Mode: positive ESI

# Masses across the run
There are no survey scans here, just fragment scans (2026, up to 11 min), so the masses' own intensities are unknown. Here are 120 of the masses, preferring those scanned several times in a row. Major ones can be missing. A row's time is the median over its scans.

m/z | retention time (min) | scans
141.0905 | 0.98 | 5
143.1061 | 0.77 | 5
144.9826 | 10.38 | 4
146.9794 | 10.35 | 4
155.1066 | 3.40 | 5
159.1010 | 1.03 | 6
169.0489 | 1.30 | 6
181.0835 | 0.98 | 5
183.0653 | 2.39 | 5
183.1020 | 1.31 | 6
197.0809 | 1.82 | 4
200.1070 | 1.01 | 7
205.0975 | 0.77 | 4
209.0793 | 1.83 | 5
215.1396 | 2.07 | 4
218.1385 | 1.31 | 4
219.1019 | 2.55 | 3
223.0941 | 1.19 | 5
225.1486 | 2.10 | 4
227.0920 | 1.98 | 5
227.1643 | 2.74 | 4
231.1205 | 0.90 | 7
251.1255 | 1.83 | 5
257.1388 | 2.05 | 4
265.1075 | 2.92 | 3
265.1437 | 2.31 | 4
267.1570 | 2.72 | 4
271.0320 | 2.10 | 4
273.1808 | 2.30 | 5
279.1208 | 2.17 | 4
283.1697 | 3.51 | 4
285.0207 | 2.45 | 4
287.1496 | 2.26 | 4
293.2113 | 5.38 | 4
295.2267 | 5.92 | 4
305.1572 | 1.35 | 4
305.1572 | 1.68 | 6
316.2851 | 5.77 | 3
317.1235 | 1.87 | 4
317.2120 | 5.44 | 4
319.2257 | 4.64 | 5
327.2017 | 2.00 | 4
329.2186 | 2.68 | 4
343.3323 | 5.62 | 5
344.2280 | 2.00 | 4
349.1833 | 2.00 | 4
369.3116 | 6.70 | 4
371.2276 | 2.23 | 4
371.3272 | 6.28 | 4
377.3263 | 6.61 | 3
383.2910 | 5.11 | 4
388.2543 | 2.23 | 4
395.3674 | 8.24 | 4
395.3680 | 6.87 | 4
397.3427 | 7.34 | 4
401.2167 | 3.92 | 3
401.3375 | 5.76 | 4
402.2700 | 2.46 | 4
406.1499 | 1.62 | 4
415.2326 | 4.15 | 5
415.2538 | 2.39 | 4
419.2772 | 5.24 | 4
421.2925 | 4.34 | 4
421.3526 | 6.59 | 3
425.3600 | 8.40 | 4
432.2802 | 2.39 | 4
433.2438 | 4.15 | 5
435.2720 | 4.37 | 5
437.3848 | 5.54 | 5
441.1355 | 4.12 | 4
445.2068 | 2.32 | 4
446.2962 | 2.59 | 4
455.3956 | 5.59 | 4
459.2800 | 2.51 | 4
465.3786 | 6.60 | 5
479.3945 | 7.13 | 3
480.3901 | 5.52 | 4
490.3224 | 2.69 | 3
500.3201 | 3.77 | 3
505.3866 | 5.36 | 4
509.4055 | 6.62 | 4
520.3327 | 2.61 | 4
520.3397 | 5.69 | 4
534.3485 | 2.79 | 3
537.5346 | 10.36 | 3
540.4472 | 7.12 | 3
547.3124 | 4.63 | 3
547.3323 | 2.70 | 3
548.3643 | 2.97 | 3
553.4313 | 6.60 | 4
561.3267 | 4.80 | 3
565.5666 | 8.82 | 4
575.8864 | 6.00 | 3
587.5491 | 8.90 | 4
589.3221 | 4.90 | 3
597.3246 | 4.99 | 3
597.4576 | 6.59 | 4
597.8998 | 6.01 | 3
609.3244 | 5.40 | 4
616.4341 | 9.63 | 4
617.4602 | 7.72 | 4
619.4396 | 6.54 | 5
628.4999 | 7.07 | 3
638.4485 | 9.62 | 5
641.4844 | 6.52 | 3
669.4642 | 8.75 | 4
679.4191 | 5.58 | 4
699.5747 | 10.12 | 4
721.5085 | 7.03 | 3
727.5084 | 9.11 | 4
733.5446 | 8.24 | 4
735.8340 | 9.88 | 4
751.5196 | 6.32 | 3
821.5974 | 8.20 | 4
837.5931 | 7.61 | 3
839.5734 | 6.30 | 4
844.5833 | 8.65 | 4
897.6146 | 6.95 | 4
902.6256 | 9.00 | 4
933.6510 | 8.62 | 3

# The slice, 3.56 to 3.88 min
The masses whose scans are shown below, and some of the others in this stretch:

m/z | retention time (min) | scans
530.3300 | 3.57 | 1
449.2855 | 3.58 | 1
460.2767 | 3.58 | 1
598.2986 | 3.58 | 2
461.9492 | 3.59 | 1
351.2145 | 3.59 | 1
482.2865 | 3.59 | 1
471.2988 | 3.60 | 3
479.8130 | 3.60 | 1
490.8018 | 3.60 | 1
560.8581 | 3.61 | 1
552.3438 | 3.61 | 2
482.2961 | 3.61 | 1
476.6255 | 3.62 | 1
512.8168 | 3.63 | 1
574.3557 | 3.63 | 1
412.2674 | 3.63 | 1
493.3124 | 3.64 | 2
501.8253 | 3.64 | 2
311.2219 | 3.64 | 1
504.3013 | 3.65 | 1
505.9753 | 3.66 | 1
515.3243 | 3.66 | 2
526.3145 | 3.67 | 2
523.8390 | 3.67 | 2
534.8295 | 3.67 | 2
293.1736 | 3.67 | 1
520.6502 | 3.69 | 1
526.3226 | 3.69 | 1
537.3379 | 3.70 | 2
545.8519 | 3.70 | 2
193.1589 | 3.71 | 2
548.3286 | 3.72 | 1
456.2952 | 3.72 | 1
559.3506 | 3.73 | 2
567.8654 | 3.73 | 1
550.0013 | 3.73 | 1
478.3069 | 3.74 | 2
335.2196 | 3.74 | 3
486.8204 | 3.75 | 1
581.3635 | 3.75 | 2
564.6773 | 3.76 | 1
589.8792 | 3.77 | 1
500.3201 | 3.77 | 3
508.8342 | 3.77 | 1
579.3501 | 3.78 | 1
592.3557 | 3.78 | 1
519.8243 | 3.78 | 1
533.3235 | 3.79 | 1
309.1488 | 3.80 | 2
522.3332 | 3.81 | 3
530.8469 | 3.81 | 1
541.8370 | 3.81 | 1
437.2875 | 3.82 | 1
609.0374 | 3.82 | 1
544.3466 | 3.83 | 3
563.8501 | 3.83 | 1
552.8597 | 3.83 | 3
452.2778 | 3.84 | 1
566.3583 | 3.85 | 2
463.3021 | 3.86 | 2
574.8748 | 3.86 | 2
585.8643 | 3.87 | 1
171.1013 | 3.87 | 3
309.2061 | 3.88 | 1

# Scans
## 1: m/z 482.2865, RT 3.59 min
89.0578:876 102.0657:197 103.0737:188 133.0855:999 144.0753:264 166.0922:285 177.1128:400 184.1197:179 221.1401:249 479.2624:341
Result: Small ions: 133.0855 C6H13O3+, 102.0657 C3H8N3O+. Possible markers: 133.0855 (polyethylene glycol unit).

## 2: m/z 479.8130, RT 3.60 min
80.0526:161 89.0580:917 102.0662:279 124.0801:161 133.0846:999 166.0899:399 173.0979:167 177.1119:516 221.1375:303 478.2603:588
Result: Small ions: 102.0662 C3H8N3O+.

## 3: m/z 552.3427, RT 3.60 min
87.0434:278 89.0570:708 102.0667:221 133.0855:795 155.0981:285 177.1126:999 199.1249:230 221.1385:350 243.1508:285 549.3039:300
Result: Small ions: 133.0855 C6H13O3+, 87.0434 C4H7O2+. Possible markers: 133.0855 (polyethylene glycol unit).

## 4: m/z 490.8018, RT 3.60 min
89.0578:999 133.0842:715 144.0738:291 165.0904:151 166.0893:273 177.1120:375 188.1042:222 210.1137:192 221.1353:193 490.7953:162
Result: Unassigned.

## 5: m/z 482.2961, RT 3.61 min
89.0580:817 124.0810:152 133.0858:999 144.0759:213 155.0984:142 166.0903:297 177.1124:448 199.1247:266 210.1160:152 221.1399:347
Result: Small ions: 144.0759 C5H10N3O2+, 133.0858 C6H13O3+. Possible markers: 133.0858 (polyethylene glycol unit).

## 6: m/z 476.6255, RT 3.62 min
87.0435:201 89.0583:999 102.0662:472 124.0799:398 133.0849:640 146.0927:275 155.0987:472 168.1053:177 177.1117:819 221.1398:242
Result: Small ions: 102.0662 C3H8N3O+, 87.0435 C4H7O2+.

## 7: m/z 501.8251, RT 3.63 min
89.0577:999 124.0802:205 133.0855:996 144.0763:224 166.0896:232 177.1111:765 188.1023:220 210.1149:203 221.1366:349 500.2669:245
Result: Small ions: 144.0763 C5H10N3O2+, 133.0855 C6H13O3+. Possible markers: 133.0855 (polyethylene glycol unit).

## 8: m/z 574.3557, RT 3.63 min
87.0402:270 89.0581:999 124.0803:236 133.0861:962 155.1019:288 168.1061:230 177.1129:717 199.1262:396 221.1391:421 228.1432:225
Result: Small ions: 133.0861 C6H13O3+. Possible markers: 133.0861 (polyethylene glycol unit).

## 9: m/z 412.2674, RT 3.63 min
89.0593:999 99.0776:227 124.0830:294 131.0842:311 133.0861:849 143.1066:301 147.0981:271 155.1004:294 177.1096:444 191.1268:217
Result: Small ions: 143.1066 C8H15O2+, 133.0861 C6H13O3+, 89.0593 C4H9O2+. Possible markers: 133.0861 (polyethylene glycol unit), 89.0593 (polyethylene glycol unit).

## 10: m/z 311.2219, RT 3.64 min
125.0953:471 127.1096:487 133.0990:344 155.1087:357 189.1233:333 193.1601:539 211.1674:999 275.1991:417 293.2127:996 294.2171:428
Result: The ion is C18H31O4+. A better scan would help confirm this.

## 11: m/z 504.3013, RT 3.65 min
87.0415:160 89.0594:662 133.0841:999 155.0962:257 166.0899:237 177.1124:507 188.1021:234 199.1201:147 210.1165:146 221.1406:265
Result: The ion is C21H46NO12+. Some main peaks are unassigned, so the spectrum may be mixed.

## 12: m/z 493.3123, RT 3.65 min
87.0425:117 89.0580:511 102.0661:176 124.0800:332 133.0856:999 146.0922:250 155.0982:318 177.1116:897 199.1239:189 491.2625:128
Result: Small ions: 146.0922 C5H12N3O2+, 133.0856 C6H13O3+, 102.0661 C3H8N3O+. Possible markers: 133.0856 (polyethylene glycol unit).

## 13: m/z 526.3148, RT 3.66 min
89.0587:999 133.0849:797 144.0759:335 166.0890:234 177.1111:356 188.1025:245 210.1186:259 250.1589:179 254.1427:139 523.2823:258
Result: Unassigned.

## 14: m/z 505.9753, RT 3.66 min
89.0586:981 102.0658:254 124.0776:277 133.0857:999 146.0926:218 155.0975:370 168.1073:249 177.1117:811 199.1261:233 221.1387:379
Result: Small ions: 133.0857 C6H13O3+, 102.0658 C3H8N3O+. Possible markers: 133.0857 (polyethylene glycol unit).

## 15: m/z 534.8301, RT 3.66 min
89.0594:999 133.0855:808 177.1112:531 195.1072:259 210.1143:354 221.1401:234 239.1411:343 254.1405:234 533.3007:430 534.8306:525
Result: Small ions: 133.0855 C6H13O3+, 89.0594 C4H9O2+. Possible markers: 133.0855 (polyethylene glycol unit), 89.0594 (polyethylene glycol unit).

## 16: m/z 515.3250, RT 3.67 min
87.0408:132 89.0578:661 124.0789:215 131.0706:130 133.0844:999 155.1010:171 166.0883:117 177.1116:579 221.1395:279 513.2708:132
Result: Tentative composition C23H48NO11+. The selected precursor is its M+1 isotope peak.

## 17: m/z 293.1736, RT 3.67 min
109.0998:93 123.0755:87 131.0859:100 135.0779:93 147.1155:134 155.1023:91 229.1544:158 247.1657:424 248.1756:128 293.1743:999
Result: Losses from the precursor: C6H10O4 to 147.1155. The ion is C17H25O4+. A better scan would help confirm this.

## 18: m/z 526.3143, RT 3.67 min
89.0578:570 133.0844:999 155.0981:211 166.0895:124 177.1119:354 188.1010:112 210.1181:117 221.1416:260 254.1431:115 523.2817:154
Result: Tentative composition C24H49NO9P+. This spectrum alone may not be enough to confirm it. Some main peaks are unassigned, so the spectrum may be mixed.

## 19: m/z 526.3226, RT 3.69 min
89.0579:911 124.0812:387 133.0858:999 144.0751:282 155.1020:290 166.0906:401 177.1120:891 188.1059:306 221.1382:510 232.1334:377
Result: Small ions: 133.0858 C6H13O3+. Possible markers: 133.0858 (polyethylene glycol unit).

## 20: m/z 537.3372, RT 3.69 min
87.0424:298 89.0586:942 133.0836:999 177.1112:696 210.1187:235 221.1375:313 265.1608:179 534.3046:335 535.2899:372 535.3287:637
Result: Tentative composition C27H54O6PS+. A better scan would help confirm this.

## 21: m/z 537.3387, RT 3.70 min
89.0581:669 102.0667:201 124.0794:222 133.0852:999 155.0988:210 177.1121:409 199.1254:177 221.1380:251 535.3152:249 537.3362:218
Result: Tentative composition C27H54O6PS+. A better scan would help confirm this.

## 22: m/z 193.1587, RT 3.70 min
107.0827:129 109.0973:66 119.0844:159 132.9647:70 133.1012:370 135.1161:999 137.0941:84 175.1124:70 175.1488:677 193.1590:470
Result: Losses from the precursor: H2O to 175.1488. Likely formula C13H20O ([M+H]+, ion C13H21O+). A better scan would help confirm this. Confidence 0.74.
Ranked candidates for C13H20O [M+H]+: Ionone, CC(=O)C=CC1C(C)=CCCC1(C)C: 0.09 | 1-(3-methyl-6-prop-1-en-2-ylcyclohex-2-en-1-yl)propan-2-one, C=C(C)C1CCC(C)=CC1CC(C)=O: 0.05 | pseudoionone, CC(=O)C=CC=C(C)CCC=C(C)C: 0.03 | not listed: 0.83

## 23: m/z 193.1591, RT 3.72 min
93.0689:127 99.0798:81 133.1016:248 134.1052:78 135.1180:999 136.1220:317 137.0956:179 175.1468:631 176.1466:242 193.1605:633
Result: Losses from the precursor: C4H8 to 137.0956. Small ions: 137.0956 C9H13O+.

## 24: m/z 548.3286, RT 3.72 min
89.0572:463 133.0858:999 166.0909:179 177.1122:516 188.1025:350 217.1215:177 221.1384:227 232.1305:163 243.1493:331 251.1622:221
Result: Tentative composition C23H50NO13+. This spectrum alone may not be enough to confirm it. Confidence 0.54.

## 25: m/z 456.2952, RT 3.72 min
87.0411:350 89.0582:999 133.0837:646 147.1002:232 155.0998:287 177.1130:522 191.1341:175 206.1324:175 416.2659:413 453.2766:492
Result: Tentative composition C24H42NO7+. A better scan would help confirm this.

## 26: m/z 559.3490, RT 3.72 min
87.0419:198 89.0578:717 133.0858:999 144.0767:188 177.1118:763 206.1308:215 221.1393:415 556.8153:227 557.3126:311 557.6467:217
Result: Tentative composition C29H51O10+. A better scan would help confirm this.

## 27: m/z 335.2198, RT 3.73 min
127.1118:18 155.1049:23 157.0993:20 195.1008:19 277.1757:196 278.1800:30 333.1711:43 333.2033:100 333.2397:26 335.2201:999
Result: Tentative composition C18H32NaO4+. A better scan would help confirm this.

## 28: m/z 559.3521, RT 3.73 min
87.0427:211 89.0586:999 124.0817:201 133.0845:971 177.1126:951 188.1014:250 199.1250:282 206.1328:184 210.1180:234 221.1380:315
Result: Tentative composition C25H52NO12+. The selected precursor is its M+1 isotope peak.

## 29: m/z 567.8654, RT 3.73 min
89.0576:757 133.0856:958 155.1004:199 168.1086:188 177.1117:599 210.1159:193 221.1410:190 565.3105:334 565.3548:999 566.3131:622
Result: Small ions: 133.0856 C6H13O3+. Possible markers: 133.0856 (polyethylene glycol unit).

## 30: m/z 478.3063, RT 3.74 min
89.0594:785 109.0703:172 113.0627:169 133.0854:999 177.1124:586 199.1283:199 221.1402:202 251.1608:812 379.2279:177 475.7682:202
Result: Small ions: 133.0854 C6H13O3+, 89.0594 C4H9O2+. Possible markers: 133.0854 (polyethylene glycol unit), 89.0594 (polyethylene glycol unit).

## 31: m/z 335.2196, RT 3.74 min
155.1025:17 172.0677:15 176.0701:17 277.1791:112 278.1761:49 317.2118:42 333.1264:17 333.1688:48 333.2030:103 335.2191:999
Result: Tentative composition C18H32NaO4+.

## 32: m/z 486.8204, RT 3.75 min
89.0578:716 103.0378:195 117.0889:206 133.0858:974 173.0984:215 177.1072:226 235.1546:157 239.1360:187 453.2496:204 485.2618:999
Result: Small ions: 133.0858 C6H13O3+. Possible markers: 133.0858 (polyethylene glycol unit).

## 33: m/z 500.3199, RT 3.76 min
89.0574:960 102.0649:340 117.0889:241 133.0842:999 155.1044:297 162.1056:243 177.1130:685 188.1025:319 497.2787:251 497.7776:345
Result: Tentative composition C26H46NO8+. A better scan would help confirm this. Some main peaks are unassigned, so the spectrum may be mixed.

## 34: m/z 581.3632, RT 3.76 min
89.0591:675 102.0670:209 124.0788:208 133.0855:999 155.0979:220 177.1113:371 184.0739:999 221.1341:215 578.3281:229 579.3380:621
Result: Small ions: 133.0855 C6H13O3+, 89.0591 C4H9O2+. Possible markers: 133.0855 (polyethylene glycol unit), 89.0591 (polyethylene glycol unit).

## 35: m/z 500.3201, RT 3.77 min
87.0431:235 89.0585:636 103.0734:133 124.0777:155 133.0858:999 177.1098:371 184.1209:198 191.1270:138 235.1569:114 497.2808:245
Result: Tentative composition C26H46NO8+. A better scan would help confirm this.

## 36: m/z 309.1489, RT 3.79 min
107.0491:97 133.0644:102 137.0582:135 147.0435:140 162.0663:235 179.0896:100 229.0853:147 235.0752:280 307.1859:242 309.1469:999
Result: Tentative composition C20H21O3+.

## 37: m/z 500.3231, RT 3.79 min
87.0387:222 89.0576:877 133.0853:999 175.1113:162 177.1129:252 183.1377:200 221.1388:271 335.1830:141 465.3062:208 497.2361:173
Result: Tentative composition C26H46NO8+. A better scan would help confirm this.

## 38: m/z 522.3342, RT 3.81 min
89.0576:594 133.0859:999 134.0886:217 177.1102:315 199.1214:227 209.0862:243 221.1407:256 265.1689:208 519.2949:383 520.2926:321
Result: Small ions: 133.0859 C6H13O3+. Possible markers: 133.0859 (polyethylene glycol unit).

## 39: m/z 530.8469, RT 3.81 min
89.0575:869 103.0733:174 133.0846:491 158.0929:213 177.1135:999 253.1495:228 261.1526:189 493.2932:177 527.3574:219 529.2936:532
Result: No confident match or formula.

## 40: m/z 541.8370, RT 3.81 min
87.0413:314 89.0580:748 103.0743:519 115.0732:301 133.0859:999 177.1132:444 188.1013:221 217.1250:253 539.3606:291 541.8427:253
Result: Small ions: 133.0859 C6H13O3+. Possible markers: 133.0859 (polyethylene glycol unit).

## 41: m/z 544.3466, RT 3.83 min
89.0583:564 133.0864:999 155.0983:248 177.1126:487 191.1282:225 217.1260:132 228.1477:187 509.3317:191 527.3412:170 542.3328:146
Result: Tentative composition C28H50NO9+. A better scan would help confirm this.

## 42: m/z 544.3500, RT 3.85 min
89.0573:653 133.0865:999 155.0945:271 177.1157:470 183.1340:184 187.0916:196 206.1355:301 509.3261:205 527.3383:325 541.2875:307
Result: Tentative composition C28H50NO9+. A better scan would help confirm this.

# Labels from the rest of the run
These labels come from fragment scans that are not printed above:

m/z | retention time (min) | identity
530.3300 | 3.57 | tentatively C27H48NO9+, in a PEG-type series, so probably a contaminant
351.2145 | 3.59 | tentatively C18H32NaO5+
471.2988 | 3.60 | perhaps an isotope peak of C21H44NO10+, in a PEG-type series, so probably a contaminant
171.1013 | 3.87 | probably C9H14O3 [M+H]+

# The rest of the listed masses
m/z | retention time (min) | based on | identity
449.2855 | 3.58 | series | probably an ethoxylated polymer, in a series with steps of C2H4O
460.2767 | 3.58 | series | probably an ethoxylated polymer, in a series with steps of C2H4O
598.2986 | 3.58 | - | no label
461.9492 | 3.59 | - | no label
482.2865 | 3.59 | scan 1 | no label
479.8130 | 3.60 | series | probably an ethoxylated polymer, in a series with steps of C2H4O
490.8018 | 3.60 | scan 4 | no label
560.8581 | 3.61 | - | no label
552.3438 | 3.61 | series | probably an ethoxylated polymer, in a series with steps of C2H4O
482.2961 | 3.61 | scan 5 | no label
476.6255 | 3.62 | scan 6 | no label
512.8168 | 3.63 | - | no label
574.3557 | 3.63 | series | probably an ethoxylated polymer, in a series with steps of C2H4O
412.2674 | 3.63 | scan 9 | no label
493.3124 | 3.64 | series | probably an ethoxylated polymer, in a series with steps of C2H4O
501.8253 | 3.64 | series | probably an ethoxylated polymer, in a series with steps of C2H4O
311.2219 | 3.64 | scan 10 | probably C18H31O4+
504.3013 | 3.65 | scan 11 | probably C21H46NO12+ (the spectrum may be mixed), in a PEG-type series, so probably a contaminant
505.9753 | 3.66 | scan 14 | no label
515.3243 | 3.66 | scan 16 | perhaps an isotope peak of C23H48NO11+, in a PEG-type series, so probably a contaminant
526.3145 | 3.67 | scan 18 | tentatively C24H49NO9P+ (the spectrum may be mixed)
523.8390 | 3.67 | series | probably an ethoxylated polymer, in a series with steps of C2H4O
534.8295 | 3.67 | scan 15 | no label
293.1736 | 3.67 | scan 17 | probably C17H25O4+
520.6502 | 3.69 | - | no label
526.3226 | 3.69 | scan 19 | no label
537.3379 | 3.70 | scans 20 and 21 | tentatively C27H54O6PS+, in a PEG-type series, so probably a contaminant
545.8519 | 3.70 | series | probably an ethoxylated polymer, in a series with steps of C2H4O
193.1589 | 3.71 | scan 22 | probably C13H20O [M+H]+
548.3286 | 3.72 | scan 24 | tentatively C23H50NO13+, in a PEG-type series, so probably a contaminant
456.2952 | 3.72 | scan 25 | tentatively C24H42NO7+, in a PEG-type series, so probably a contaminant
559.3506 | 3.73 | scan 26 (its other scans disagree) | tentatively C29H51O10+, in a PEG-type series, so probably a contaminant
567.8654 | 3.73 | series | probably an ethoxylated polymer, in a series with steps of C2H4O
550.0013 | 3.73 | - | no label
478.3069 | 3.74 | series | probably an ethoxylated polymer, in a series with steps of C2H4O
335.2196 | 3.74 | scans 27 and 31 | tentatively C18H32NaO4+
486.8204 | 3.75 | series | probably an ethoxylated polymer, in a series with steps of C2H4O
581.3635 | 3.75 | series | probably an ethoxylated polymer, in a series with steps of C2H4O
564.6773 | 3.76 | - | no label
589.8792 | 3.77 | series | probably an ethoxylated polymer, in a series with steps of C2H4O
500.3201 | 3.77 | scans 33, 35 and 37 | tentatively C26H46NO8+ (the spectrum may be mixed), in a PEG-type series, so probably a contaminant
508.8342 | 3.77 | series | probably an ethoxylated polymer, in a series with steps of C2H4O
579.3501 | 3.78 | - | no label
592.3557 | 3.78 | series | probably an ethoxylated polymer, in a series with steps of C2H4O
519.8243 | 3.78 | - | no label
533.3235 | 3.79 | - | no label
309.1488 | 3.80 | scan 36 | tentatively C20H21O3+
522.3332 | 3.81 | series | probably an ethoxylated polymer, in a series with steps of C2H4O
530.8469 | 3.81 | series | probably an ethoxylated polymer, in a series with steps of C2H4O
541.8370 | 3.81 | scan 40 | no label
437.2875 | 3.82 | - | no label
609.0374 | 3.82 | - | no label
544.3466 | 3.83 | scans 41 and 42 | tentatively C28H50NO9+, in a PEG-type series, so probably a contaminant
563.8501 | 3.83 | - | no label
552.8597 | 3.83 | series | probably an ethoxylated polymer, in a series with steps of C2H4O
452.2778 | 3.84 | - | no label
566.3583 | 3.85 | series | probably an ethoxylated polymer, in a series with steps of C2H4O
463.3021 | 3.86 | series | probably an ethoxylated polymer, in a series with steps of C2H4O
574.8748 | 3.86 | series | probably an ethoxylated polymer, in a series with steps of C2H4O
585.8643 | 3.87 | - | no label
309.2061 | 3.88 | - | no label